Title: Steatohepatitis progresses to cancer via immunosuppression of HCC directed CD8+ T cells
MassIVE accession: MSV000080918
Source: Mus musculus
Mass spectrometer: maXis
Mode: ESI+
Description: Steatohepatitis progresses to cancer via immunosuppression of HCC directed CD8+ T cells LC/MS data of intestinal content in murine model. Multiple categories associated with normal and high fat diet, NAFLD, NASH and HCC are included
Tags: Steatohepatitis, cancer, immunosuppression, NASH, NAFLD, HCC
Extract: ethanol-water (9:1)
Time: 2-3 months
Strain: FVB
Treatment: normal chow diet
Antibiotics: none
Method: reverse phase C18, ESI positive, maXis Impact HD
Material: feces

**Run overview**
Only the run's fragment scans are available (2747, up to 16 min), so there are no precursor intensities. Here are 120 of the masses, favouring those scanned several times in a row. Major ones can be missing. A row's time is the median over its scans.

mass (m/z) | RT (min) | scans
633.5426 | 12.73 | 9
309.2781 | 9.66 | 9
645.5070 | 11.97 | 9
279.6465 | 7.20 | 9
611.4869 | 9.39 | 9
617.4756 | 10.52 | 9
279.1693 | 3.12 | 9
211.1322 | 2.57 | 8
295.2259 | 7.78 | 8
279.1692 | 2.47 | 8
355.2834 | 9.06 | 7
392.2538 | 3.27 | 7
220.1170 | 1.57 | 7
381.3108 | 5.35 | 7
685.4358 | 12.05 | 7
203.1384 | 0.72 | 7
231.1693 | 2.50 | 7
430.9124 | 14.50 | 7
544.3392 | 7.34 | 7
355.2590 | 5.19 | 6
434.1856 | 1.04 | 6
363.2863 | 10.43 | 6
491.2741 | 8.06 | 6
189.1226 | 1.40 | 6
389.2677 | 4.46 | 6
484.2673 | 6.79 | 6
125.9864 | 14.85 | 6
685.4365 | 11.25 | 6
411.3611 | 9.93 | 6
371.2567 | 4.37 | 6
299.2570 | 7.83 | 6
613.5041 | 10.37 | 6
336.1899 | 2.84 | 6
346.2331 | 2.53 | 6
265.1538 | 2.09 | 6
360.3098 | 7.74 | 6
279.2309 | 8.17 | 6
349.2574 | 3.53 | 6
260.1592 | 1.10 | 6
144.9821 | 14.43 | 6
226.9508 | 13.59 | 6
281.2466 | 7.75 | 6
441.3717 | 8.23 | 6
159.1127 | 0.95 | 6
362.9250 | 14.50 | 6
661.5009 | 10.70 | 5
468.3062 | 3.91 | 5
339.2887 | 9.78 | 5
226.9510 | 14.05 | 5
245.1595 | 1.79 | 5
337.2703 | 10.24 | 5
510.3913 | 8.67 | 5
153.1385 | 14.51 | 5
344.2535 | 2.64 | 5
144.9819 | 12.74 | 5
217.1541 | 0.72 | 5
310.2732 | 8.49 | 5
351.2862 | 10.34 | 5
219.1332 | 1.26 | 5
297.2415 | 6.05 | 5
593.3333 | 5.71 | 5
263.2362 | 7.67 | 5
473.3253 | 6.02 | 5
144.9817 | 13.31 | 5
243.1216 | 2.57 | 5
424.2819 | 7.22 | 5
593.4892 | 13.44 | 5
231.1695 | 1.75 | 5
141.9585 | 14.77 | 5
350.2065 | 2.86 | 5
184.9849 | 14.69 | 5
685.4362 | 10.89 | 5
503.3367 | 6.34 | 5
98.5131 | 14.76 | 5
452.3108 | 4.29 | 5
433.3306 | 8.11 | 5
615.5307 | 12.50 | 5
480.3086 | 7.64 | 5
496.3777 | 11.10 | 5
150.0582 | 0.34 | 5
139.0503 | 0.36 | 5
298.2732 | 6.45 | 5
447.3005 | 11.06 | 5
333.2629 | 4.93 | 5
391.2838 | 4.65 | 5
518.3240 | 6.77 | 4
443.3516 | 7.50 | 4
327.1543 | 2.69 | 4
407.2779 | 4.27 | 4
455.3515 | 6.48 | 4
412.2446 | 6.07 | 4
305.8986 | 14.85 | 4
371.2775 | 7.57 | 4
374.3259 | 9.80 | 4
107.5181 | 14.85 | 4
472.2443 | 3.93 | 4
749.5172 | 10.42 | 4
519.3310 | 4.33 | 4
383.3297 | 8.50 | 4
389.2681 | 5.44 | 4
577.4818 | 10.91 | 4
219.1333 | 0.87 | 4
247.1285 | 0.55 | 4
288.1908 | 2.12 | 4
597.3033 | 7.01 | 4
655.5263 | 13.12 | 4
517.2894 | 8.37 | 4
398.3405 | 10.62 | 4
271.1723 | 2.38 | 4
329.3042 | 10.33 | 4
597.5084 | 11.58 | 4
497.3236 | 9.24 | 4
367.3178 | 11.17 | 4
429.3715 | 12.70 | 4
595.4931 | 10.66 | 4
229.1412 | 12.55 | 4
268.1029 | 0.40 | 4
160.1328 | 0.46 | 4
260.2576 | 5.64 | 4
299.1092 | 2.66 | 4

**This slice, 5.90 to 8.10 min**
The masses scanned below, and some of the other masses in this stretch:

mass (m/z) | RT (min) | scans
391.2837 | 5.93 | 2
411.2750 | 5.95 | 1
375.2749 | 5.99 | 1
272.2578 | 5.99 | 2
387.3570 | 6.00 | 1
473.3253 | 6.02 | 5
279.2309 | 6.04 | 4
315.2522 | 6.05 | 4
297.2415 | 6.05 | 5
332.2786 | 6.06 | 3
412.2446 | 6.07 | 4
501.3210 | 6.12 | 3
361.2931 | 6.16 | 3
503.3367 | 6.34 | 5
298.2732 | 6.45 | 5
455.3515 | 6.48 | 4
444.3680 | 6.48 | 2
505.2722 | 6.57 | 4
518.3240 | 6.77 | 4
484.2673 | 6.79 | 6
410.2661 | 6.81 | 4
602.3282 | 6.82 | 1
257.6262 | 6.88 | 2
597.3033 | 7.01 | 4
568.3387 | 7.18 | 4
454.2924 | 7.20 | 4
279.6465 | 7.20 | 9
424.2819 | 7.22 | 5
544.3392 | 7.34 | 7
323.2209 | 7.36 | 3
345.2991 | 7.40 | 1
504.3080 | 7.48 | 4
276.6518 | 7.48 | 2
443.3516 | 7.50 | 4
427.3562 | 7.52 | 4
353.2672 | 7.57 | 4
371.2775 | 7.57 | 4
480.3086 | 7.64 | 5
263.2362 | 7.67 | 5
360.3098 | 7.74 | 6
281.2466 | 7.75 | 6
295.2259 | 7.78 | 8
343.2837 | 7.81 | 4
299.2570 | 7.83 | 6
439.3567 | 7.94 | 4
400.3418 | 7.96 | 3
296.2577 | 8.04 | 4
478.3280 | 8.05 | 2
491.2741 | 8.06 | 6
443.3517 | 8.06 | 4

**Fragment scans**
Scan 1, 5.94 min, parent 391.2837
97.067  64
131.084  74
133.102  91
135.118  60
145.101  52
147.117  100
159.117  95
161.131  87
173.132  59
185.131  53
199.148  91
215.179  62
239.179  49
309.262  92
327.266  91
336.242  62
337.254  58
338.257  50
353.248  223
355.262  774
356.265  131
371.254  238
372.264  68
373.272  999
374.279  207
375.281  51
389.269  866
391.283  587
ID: Ion formula C24H39O4+; adduct and structure open. (p = 1.00).
Annotated peaks: m/z 135.118 C10H15+; m/z 145.101 C11H13+; m/z 147.117 C11H15+; m/z 159.117 C12H15+; m/z 173.132 C13H17+; m/z 199.148 C15H19+; m/z 215.179 C16H23+; m/z 337.254 C24H33O+ loss of 3 H2O; m/z 355.262 C24H35O2+ loss of 2 H2O; m/z 373.272 C24H37O3+ loss of H2O; m/z 391.283 precursor

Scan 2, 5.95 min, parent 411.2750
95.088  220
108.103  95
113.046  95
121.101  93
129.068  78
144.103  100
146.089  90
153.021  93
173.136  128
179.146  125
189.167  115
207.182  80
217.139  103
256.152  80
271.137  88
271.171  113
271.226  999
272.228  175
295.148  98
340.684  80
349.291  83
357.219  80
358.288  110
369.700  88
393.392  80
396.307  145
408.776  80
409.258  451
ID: Fragments with one fitting formula: 144.103 C7H14NO2+, 121.101 C9H13+. No confident formula. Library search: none.

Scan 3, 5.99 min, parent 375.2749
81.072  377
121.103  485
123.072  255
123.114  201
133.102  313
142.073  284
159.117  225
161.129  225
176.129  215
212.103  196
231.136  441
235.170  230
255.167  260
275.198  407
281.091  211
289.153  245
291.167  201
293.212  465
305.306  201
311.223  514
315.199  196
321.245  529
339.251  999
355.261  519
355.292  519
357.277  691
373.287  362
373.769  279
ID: Losses from the precursor: 3 H2O to 321.245. Fragments with one fitting formula: 159.117 C12H15+. No confident formula. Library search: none.

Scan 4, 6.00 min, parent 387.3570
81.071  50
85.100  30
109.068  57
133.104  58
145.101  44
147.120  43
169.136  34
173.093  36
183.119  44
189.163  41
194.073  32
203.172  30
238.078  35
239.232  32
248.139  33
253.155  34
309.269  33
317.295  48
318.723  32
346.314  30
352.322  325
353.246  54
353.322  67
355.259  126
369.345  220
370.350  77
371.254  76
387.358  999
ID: Tentative composition C22H47N2O3+.

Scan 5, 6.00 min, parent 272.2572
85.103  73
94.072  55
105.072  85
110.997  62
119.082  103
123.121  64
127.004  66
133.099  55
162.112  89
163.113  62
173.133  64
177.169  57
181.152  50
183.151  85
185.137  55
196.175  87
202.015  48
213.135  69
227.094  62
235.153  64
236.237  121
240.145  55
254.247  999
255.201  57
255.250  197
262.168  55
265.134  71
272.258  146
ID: Ion formula C16H34NO2+; adduct and structure open. (p = 0.96).
Annotated peaks: m/z 236.237 C16H30N+ loss of 2 H2O; m/z 254.247 C16H32NO+ loss of H2O; m/z 272.258 precursor

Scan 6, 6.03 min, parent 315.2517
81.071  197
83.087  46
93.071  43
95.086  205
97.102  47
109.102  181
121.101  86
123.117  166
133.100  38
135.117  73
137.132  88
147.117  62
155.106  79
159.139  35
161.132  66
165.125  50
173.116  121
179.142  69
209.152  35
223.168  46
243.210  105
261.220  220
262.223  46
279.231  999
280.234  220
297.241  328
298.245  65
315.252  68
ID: Ion formula C18H35O4+; adduct and structure open. Possibly formed in the source. (p = 1.00).
Annotated peaks: m/z 93.071 C7H9+; m/z 95.086 C7H11+; m/z 97.102 C7H13+; m/z 109.102 C8H13+; m/z 121.101 C9H13+; m/z 123.117 C9H15+; m/z 135.117 C10H15+; m/z 137.132 C10H17+; m/z 147.117 C11H15+; m/z 155.106 C9H15O2+; m/z 161.132 C12H17+; m/z 173.116 C9H17O3+; m/z 243.210 C18H27+; m/z 279.231 C18H31O2+ loss of 2 H2O; m/z 315.252 precursor

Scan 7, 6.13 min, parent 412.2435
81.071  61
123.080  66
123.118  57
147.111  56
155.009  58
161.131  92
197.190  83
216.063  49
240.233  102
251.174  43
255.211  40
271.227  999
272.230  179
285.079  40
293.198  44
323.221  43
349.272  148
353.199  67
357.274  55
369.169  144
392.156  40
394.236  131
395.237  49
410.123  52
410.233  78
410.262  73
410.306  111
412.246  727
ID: [M+H]+ of LPE 13:0, C18H38NO7P (rule-based lipid annotation). The spectrum gives chain length, not branching or attachment site.
Annotated peaks: m/z 81.071 C6H9+; m/z 123.080 C8H11O+; m/z 197.190 C13H25O+; m/z 216.063 C5H15NO6P+; m/z 240.233 C15H30NO+; m/z 271.227 C16H31O3+; m/z 394.236 C18H37NO6P+ loss of H2O; m/z 412.246 precursor

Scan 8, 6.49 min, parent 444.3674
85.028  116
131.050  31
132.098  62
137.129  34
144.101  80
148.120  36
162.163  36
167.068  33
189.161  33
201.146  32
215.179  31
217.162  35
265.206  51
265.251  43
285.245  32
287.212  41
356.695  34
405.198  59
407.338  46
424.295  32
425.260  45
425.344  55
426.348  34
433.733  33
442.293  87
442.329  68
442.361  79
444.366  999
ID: Level 3: CAR 18:0;O | C25H49NO5 | [M+H]+.
Annotated peaks: m/z 85.028 C4H5O2+; m/z 215.179 C16H23+; m/z 407.338 C25H45NO3+•; m/z 444.366 precursor

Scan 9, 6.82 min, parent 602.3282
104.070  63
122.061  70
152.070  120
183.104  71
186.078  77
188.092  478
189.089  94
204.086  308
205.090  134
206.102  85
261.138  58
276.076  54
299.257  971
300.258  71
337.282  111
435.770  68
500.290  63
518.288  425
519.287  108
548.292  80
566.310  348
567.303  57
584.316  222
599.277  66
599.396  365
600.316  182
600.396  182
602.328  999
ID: Losses from the precursor: 2 H2O to 566.310. Fragments with one fitting formula: 122.061 C7H8NO+, 104.070 C4H10NO2+. No confident formula. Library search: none.

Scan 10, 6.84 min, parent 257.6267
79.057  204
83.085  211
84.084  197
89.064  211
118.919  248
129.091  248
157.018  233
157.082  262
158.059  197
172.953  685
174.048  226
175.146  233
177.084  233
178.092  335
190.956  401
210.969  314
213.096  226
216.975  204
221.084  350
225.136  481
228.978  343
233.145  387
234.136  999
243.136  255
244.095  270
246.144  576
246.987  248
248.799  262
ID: No confident formula. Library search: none.

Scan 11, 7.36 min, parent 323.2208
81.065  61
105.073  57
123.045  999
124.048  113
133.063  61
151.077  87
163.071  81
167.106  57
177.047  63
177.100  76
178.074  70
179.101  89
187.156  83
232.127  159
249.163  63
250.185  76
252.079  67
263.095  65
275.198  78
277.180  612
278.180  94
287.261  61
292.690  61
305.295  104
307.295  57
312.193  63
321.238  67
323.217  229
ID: Tentative composition C19H31O4+. (p = 0.87).
Annotated peaks: m/z 123.045 C7H7O2+; m/z 167.106 C10H15O2+; m/z 277.180 C17H25O3+ loss of C2H6O

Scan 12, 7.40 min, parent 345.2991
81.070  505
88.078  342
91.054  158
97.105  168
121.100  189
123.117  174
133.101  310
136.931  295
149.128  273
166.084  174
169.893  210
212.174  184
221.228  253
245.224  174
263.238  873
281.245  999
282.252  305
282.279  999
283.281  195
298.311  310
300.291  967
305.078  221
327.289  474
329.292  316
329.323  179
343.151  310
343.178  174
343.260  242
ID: Tentative composition C20H41O4+.

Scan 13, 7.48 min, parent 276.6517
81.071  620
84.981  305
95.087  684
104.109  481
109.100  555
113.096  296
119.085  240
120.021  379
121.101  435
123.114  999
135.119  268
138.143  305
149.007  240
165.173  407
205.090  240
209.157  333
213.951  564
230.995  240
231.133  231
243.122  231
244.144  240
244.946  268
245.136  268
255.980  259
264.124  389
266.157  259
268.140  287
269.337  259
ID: No confident formula. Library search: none.

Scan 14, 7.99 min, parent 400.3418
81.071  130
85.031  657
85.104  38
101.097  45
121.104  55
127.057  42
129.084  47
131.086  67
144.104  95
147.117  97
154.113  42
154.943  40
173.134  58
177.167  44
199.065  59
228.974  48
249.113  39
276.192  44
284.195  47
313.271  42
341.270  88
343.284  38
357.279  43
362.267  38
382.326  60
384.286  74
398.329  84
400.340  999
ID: Ion formula C23H46NO4+; adduct and structure open.

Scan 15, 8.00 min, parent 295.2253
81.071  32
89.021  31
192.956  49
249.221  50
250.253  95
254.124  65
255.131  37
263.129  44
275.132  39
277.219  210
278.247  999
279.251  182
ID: Tentative composition C18H31O3+. This scan alone may not settle the call. Some main peaks are unassigned, so the spectrum may be mixed.

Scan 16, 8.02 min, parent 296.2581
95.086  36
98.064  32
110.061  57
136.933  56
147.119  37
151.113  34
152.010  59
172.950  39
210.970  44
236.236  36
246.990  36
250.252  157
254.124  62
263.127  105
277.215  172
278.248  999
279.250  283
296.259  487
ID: Tentative composition C18H34NO2+. (p = 0.53).
Annotated peaks: m/z 110.061 C6H8NO+; m/z 250.252 C17H32N+ loss of CH2O2; m/z 278.248 C18H32NO+ loss of H2O; m/z 296.259 precursor

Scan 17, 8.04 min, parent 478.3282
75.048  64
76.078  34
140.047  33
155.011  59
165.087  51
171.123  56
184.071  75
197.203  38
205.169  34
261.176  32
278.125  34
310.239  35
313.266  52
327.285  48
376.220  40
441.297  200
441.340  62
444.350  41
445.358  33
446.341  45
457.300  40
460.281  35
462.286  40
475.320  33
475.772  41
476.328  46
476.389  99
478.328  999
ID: Tentative composition C24H49NO6P+.

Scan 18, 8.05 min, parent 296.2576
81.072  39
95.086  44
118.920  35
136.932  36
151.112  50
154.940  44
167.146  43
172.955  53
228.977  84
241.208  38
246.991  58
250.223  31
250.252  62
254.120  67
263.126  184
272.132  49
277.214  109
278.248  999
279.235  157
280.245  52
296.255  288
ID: Tentative composition C18H34NO2+. (p = 0.53).
Annotated peaks: m/z 95.086 C7H11+; m/z 151.112 C10H15O+; m/z 250.252 C17H32N+ loss of CH2O2; m/z 278.248 C18H32NO+ loss of H2O; m/z 296.255 precursor

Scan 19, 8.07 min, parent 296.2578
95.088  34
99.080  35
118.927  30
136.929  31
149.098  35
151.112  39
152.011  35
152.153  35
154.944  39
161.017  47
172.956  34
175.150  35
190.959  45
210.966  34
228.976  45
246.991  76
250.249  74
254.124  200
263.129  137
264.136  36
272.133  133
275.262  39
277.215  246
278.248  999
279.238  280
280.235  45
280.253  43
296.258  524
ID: C18H34NO2+; most likely C18H33NO2 as [M+H]+. No structure assigned. (p = 0.87).
Annotated peaks: m/z 278.248 C18H32NO+ loss of H2O; m/z 296.258 precursor

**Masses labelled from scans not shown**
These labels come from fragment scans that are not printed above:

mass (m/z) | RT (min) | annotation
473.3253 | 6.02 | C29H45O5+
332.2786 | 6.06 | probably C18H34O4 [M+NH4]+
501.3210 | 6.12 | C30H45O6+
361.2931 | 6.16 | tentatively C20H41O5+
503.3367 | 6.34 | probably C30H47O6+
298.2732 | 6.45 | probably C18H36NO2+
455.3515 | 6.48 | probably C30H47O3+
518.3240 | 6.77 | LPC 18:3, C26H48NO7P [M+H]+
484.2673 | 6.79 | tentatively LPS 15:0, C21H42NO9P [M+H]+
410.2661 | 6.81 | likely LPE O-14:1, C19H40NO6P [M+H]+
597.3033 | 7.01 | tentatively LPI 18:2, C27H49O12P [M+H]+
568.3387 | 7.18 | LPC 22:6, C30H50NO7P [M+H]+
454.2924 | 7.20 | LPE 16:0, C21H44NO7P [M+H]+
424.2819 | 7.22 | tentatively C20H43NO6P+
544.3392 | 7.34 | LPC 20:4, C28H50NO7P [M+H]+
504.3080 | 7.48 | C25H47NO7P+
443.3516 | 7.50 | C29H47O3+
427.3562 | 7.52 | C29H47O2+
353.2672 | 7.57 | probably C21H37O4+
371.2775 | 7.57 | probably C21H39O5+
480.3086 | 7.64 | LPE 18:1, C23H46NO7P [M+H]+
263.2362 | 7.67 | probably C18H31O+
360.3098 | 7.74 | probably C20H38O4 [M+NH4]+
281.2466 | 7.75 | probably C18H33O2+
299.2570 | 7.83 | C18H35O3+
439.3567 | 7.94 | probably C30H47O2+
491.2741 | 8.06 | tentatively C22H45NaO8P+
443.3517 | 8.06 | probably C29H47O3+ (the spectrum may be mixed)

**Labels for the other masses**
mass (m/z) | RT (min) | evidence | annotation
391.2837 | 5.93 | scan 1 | C24H39O4+
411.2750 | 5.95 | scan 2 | unknown
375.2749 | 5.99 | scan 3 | unknown
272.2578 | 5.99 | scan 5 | C16H34NO2+
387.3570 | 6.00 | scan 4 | tentatively C22H47N2O3+
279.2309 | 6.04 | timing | probably [M+H-2H2O]+ of the molecule that gives 332.2786 (C18H34O4)
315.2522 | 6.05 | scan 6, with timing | probably [M+H]+ of the molecule that gives 332.2786 (C18H34O4)
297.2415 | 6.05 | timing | probably [M+H-H2O]+ of the molecule that gives 332.2786 (C18H34O4)
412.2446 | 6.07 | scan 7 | LPE 13:0, C18H38NO7P [M+H]+
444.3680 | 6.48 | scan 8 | CAR 18:0;O, C25H49NO5 [M+H]+
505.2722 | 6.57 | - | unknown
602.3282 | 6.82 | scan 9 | unknown
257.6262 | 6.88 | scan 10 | unknown
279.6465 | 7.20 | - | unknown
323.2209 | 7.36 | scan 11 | tentatively C19H31O4+
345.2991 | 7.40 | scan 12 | tentatively C20H41O4+
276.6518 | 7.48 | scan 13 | unknown
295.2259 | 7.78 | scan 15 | tentatively C18H31O3+ (the spectrum may be mixed)
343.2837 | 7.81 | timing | probably [M+H]+ of the molecule that gives 360.3098 (C20H38O4)
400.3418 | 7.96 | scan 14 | probably C23H46NO4+
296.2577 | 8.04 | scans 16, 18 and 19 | probably C18H33NO2 [M+H]+
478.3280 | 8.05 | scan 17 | tentatively C24H49NO6P+

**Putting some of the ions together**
- At 6.06 min, 4 masses probably come from one molecule, C18H34O4: 332.2786 [M+NH4]+, 315.2522 [M+H]+, 297.2415 [M+H-H2O]+ and 279.2309 [M+H-2H2O]+.
- At 7.74 min, 2 masses probably come from one molecule, C20H38O4: 360.3098 [M+NH4]+ and 343.2837 [M+H]+.